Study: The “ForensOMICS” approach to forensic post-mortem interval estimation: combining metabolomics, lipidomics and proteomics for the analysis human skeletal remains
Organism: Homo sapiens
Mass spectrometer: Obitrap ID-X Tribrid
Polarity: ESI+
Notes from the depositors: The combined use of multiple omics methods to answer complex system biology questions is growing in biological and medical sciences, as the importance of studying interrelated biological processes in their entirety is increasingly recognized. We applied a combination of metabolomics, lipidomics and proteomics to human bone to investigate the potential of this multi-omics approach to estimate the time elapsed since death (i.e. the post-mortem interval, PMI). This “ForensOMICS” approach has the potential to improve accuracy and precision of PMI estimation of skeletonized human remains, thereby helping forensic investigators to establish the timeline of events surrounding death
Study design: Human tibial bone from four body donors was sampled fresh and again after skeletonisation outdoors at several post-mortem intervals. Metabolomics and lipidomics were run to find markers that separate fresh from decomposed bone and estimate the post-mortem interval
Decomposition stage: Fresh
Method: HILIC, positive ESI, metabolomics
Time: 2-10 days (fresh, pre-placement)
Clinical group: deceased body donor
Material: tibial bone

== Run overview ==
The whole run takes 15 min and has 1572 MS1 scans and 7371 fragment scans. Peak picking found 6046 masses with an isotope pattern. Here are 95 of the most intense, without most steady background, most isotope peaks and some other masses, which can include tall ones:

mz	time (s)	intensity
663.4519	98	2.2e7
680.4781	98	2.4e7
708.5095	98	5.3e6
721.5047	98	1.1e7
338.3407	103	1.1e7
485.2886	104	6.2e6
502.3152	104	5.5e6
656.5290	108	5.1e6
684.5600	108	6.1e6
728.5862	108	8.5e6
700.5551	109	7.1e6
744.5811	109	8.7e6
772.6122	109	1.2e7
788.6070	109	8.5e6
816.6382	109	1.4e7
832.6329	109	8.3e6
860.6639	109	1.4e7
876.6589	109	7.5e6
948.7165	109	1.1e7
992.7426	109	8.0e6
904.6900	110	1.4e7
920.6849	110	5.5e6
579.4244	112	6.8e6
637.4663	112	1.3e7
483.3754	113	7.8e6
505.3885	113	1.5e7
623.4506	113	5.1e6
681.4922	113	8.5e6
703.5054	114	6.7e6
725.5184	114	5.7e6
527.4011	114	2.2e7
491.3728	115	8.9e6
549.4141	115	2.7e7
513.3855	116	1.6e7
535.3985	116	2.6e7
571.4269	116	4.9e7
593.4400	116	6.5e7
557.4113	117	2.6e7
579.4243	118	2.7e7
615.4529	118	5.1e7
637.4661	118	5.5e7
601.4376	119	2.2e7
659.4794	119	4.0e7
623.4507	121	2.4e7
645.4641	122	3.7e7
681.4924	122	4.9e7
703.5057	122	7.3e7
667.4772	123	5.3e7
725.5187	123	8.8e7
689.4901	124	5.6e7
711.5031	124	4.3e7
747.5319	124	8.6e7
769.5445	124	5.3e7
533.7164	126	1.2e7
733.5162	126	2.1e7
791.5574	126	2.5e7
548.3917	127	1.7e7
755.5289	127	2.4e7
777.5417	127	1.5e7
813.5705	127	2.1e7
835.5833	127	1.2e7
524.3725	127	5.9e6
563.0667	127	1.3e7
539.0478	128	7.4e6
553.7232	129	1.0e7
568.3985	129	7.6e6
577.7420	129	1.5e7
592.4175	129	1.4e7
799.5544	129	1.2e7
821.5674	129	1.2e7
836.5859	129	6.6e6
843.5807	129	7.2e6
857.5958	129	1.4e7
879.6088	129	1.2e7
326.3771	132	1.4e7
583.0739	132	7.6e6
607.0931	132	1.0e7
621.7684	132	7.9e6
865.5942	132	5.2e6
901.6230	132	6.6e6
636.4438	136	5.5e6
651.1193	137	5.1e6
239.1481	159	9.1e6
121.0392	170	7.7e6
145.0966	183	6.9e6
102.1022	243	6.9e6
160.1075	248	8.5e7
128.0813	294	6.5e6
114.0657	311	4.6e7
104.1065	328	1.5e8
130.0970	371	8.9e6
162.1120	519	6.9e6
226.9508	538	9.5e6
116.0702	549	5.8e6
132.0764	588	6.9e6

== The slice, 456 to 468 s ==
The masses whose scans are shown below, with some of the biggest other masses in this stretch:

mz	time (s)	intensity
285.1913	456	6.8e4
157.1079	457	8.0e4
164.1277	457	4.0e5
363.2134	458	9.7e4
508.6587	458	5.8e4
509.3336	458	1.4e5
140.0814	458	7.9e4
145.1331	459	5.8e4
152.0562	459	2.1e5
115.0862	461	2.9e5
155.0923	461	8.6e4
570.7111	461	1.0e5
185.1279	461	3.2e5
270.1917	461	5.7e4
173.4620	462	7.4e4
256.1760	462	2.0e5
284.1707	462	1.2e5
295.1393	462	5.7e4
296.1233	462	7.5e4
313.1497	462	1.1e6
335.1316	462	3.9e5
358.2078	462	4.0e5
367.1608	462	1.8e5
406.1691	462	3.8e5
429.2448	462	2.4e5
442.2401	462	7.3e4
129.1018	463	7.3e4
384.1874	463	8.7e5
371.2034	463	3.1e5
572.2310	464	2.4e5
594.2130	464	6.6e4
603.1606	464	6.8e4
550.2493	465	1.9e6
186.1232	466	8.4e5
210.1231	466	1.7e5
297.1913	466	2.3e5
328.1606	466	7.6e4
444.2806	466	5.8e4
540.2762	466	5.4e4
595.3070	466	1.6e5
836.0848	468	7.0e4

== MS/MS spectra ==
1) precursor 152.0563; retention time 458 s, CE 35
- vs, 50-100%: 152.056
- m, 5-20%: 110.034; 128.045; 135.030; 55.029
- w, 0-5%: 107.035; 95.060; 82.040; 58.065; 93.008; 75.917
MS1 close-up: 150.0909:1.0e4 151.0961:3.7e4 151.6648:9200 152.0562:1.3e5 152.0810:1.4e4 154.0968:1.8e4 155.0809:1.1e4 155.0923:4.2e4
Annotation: The ion is C5H6N5O+. Likely class: Imidazopyrimidines.
Peak assignments:
152.056 C5H6N5O+ (precursor)
135.030 C5H3N4O+ (loss of NH3)
110.034 C4H4N3O+ (loss of CH2N2)
107.035 C4H3N4+ (loss of CH3NO)
93.008 C4HN2O+ (loss of CH5N3)
82.040 C3H4N3+ (loss of C2H2N2O)
55.029 C2H3N2+ (loss of C3H3N3O)

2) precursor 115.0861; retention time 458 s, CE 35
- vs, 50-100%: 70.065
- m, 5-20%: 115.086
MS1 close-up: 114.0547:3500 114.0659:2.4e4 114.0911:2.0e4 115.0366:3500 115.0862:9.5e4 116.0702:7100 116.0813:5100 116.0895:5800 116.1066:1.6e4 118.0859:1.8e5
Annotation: Likely formula C5H10N2O ([M+H]+, ion C5H11N2O+).
Ranked candidates:
3-aminopiperidin-2-one, NC1CCCNC1=O as [M+H]+: 0.20
Ornithine, NCCCC(N)C(=O)O as [M+H-H2O]+: 0.18
prolinamide, NC(=O)C1CCCN1 as [M+H]+: 0.11
other: 0.51
Peak assignments:
115.086 C5H11N2O+ (precursor)
70.065 C4H8N+ (loss of CH3NO)

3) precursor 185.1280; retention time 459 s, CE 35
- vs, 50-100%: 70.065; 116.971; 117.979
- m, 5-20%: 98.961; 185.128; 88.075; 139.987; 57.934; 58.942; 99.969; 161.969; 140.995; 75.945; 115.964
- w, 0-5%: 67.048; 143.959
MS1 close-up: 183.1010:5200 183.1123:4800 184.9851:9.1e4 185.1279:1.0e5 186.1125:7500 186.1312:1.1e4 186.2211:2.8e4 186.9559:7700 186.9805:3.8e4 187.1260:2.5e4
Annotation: Likely formula C9H16N2O2 ([M+H]+, ion C9H17N2O2+). Some main peaks are unassigned, so the spectrum may be mixed.

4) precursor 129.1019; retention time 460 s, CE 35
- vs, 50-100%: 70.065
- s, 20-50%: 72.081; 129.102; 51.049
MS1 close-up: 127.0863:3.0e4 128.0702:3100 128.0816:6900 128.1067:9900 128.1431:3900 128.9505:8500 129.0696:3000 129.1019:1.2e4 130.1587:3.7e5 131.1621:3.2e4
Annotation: Likely formula C6H12N2O ([M+H]+, ion C6H13N2O+).
Peak assignments:
129.102 C6H13N2O+ (precursor)
72.081 C4H10N+ (loss of C2H3NO)
70.065 C4H8N+ (loss of C2H5NO)

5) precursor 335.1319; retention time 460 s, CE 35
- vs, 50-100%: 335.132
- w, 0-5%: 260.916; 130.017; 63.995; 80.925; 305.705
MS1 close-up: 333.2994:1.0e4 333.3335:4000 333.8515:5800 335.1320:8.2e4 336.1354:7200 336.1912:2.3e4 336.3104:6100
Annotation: The ion is C13H20N4NaO5+. Another ion of the same compound would help confirm this.

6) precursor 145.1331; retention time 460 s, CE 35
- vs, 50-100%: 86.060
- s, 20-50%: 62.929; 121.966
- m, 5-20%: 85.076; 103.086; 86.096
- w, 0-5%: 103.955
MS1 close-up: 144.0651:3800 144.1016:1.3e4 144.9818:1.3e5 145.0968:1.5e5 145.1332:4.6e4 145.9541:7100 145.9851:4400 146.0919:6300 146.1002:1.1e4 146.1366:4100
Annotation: Likely formula C7H16N2O ([M+H]+, ion C7H17N2O+).
Peak assignments:
103.086 C4H11N2O+ (loss of C3H6)
86.096 C5H12N+ (loss of C2H5NO)
86.060 C4H8NO+ (loss of C3H9N)
85.076 C4H9N2+ (loss of C3H8O)

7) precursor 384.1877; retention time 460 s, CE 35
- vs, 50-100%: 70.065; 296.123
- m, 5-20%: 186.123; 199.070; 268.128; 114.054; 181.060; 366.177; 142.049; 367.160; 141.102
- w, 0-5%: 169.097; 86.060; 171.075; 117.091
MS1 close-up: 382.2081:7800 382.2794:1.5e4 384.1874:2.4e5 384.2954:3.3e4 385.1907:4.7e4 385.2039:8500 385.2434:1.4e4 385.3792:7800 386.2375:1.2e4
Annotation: Likely formula C16H25N5O6 ([M+H]+, ion C16H26N5O6+).
Ranked candidates for C16H25N5O6 [M+H]+:
CC(NC(=O)C1CCCN1C(=O)CNC(=O)C1CC(O)CN1C=O)C(N)=O (in silico): 0.19
other: 0.81
Peak assignments:
367.160 C16H23N4O6+ (loss of NH3)
296.123 C13H18N3O5+ (loss of C3H8N2O)
268.128 C12H18N3O4+
199.070 C8H11N2O4+
186.123 C8H16N3O2+
181.060 C8H9N2O3+
169.097 C8H13N2O2+
142.049 C6H8NO3+
141.102 C7H13N2O+
114.054 C5H8NO2+
70.065 C4H8N+

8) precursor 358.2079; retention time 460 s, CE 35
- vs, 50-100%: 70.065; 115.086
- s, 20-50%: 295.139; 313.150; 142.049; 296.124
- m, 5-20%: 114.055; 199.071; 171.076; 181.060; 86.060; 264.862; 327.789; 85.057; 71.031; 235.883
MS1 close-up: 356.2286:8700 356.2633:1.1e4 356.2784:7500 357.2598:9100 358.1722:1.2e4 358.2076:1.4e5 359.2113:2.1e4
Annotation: Tentative composition C15H28N5O5+. A better scan would help confirm this.
Peak assignments:
313.150 C13H21N4O5+ (loss of C2H7N)
295.139 C13H19N4O4+
199.071 C8H11N2O4+
181.060 C8H9N2O3+
171.076 C7H11N2O3+
142.049 C6H8NO3+
115.086 C5H11N2O+
114.055 C5H8NO2+
86.060 C4H8NO+
70.065 C4H8N+

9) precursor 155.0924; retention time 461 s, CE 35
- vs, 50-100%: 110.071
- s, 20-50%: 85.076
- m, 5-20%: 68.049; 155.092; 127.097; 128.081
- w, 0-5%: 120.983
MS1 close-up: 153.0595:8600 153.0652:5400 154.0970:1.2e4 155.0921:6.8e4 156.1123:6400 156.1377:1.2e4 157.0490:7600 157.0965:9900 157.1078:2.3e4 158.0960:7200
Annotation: The ion is C6H11N4O+.
Peak assignments:
155.092 C6H11N4O+ (precursor)
128.081 C5H10N3O+ (loss of HCN)
127.097 C5H11N4+ (loss of CO)
110.071 C5H8N3+ (loss of CH3NO)
85.076 C4H9N2+ (loss of C2H2N2O)
68.049 C4H6N+ (loss of C2H5N3O)

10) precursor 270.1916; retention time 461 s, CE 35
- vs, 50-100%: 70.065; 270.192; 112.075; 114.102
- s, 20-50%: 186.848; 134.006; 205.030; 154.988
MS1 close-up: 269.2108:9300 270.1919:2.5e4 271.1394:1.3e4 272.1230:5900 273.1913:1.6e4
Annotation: Tentative composition C12H24N5O2+.
Peak assignments:
270.192 C12H24N5O2+ (precursor)
114.102 C5H12N3+
112.075 C6H10NO+
70.065 C4H8N+

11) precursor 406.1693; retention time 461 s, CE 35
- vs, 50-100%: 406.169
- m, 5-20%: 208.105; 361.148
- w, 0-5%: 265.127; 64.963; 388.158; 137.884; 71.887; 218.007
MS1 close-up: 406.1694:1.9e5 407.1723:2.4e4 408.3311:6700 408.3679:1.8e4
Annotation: Elutes with scan 7, and together they fit one molecule, C16H25N5O6, as [M+H]+ there and [M+Na]+ here. That would make the ion C16H25N5NaO6+.
Peak assignments:
406.169 C16H25N5NaO6+ (precursor)
388.158 C16H23N5NaO5+ (loss of H2O)
265.127 C10H18N4NaO3+
208.105 C8H15N3NaO2+

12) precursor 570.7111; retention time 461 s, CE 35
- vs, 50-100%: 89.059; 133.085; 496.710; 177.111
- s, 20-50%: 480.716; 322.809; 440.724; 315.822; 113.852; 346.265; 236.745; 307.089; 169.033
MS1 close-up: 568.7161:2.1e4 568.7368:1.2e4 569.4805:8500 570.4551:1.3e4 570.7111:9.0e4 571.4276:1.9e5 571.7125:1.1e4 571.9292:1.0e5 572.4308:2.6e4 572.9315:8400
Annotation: Likely inorganic or metal-containing ion. A better scan would help confirm this.

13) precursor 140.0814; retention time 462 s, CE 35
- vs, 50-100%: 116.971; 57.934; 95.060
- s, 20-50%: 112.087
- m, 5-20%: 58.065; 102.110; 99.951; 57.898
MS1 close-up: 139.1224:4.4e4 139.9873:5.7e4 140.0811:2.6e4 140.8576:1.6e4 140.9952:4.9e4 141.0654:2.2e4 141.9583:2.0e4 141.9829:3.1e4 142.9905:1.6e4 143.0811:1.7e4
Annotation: Tentative composition C6H10N3O+. A better scan would help confirm this. Some main peaks are unassigned, so the spectrum may be mixed. The spectrum may be mixed.

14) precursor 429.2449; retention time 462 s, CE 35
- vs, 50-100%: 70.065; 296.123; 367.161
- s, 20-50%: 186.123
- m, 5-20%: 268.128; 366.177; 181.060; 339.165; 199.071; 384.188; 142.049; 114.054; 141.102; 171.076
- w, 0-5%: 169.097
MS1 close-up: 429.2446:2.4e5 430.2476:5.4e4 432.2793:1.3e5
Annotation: No annotation.

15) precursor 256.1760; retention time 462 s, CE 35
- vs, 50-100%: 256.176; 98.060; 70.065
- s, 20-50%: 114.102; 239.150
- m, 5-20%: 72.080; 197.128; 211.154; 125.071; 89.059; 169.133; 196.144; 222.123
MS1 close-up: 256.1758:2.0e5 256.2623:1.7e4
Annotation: Likely formula C11H21N5O2 ([M+H]+, ion C11H22N5O2+). Likely class: Carboxylic acids and derivatives.
Ranked candidates for C11H21N5O2 [M+H]+:
NC(N)=NCCCCNC(=O)C1CCCN1C=O: 0.34
other: 0.66
Peak assignments:
256.176 C11H22N5O2+ (precursor)
239.150 C11H19N4O2+ (loss of NH3)
211.154 C10H19N4O+ (loss of CH3NO)
197.128 C10H17N2O2+ (loss of CH5N3)
196.144 C10H18N3O+ (loss of CH4N2O)
169.133 C9H17N2O+ (loss of C2H5N3O)
125.071 C6H9N2O+
114.102 C5H12N3+
98.060 C5H8NO+
72.080 C4H10N+
70.065 C4H8N+

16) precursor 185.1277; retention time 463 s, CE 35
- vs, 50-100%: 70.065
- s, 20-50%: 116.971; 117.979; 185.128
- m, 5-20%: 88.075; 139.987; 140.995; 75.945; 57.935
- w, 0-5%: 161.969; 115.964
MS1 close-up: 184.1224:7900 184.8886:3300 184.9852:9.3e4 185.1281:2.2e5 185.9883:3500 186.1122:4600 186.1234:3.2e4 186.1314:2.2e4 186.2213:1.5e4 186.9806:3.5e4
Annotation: Likely formula C9H16N2O2 ([M+H]+, ion C9H17N2O2+). Likely class: Carboxylic acids and derivatives.
Ranked candidates for C9H16N2O2 [M+H]+:
morpholin-4-yl(pyrrolidin-2-yl)methanone, O=C(C1CCCN1)N1CCOCC1: 0.28
other: 0.72
Peak assignments:
185.128 C9H17N2O2+ (precursor)
88.075 C4H10NO+ (loss of C5H7NO)
70.065 C4H8N+

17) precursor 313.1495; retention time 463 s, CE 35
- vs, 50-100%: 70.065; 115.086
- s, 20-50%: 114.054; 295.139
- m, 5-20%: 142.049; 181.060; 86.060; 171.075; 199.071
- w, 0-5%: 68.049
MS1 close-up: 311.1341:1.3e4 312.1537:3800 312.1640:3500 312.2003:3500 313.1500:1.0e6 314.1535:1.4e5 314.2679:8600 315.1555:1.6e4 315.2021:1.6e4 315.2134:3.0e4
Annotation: The ion is C13H21N4O5+. Likely class: Carboxylic acids and derivatives.
Peak assignments:
295.139 C13H19N4O4+ (loss of H2O)
199.071 C8H11N2O4+
181.060 C8H9N2O3+
171.075 C7H11N2O3+
142.049 C6H8NO3+
115.086 C5H11N2O+
114.054 C5H8NO2+
86.060 C4H8NO+
70.065 C4H8N+
68.049 C4H6N+

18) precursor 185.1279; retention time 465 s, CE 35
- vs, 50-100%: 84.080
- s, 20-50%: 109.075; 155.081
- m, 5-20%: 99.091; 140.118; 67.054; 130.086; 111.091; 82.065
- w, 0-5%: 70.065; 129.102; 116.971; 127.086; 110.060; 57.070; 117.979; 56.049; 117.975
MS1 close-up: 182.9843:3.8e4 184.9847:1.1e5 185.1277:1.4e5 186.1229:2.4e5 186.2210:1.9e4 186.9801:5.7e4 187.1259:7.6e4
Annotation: The ion is C9H17N2O2+.
Peak assignments:
155.081 C7H11N2O2+ (loss of C2H6)
130.086 C6H12NO2+ (loss of C3H5N)
129.102 C6H13N2O+ (loss of C3H4O)
111.091 C6H11N2+ (loss of C3H6O2)
109.075 C6H9N2+ (loss of C3H8O2)
99.091 C5H11N2+ (loss of C4H6O2)
84.080 C5H10N+
82.065 C5H8N+
70.065 C4H8N+
67.054 C5H7+

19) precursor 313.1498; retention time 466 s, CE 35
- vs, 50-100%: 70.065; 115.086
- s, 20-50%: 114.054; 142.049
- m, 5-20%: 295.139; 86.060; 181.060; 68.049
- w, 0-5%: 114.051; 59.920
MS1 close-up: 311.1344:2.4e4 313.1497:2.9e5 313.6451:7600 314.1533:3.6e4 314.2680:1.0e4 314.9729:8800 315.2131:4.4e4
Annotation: The ion is C13H21N4O5+. Likely class: Carboxylic acids and derivatives.
Peak assignments:
295.139 C13H19N4O4+ (loss of H2O)
181.060 C8H9N2O3+
142.049 C6H8NO3+
115.086 C5H11N2O+
114.054 C5H8NO2+
86.060 C4H8NO+
70.065 C4H8N+
68.049 C4H6N+

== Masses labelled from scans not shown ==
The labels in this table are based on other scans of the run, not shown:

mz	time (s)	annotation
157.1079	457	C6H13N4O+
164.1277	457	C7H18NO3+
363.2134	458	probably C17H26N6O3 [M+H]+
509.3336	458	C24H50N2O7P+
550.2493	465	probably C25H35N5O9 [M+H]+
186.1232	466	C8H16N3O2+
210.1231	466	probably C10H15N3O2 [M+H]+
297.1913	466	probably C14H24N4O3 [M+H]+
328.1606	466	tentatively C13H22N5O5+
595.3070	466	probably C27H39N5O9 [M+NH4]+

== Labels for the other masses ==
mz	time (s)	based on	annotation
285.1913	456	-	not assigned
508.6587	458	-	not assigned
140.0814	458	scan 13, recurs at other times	tentatively C6H10N3O+ (the spectrum may be mixed) (perhaps background, or a peak's tail)
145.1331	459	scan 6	probably C7H16N2O [M+H]+
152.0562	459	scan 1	C5H6N5O+
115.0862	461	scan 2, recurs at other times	probably C5H10N2O [M+H]+ (perhaps background, or a peak's tail)
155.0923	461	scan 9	C6H11N4O+
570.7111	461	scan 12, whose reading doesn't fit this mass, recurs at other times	not assigned (perhaps background, or a peak's tail)
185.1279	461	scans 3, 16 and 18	probably C9H16N2O2 [M+H]+ (the spectrum may be mixed)
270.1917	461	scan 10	tentatively C12H24N5O2+
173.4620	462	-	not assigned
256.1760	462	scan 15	probably C11H21N5O2 [M+H]+
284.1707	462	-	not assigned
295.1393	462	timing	probably [M+H-H2O]+ of the molecule that gives 313.1497 (C13H20N4O5)
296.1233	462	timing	probably an in-source fragment of the molecule that gives 384.1874 (C16H25N5O6)
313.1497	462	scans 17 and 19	C13H21N4O5+, which with 335.1316 and 295.1393 fits [M+H]+ of C13H20N4O5
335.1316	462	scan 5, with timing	probably [M+Na]+ of the molecule that gives 313.1497 (C13H20N4O5)
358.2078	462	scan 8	tentatively C15H28N5O5+
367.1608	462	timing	probably [M+H-NH3]+ of the molecule that gives 384.1874 (C16H25N5O6)
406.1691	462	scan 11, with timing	probably [M+Na]+ of the molecule that gives 384.1874 (C16H25N5O6)
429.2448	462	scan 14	not assigned
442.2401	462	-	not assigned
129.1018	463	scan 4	probably C6H12N2O [M+H]+
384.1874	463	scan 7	probably C16H25N5O6 [M+H]+
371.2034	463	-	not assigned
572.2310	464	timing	probably [M+Na]+ of the molecule that gives 550.2493 (C25H35N5O9)
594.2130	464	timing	probably [M+2Na-H]+ of the molecule that gives 550.2493 (C25H35N5O9)
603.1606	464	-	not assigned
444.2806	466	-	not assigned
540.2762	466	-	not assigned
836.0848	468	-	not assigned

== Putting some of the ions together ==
- At 462 s, 3 masses probably come from one molecule, C13H20N4O5: 313.1497 [M+H]+, 335.1316 [M+Na]+ and 295.1393 [M+H-H2O]+.
- At 463 s, 4 masses probably come from one molecule, C16H25N5O6: 384.1874 [M+H]+, 406.1691 [M+Na]+, 367.1608 [M+H-NH3]+ and 296.1233 fragment.
- At 465 s, 3 masses probably come from one molecule, C25H35N5O9: 550.2493 [M+H]+, 572.2310 [M+Na]+ and 594.2130 [M+2Na-H]+.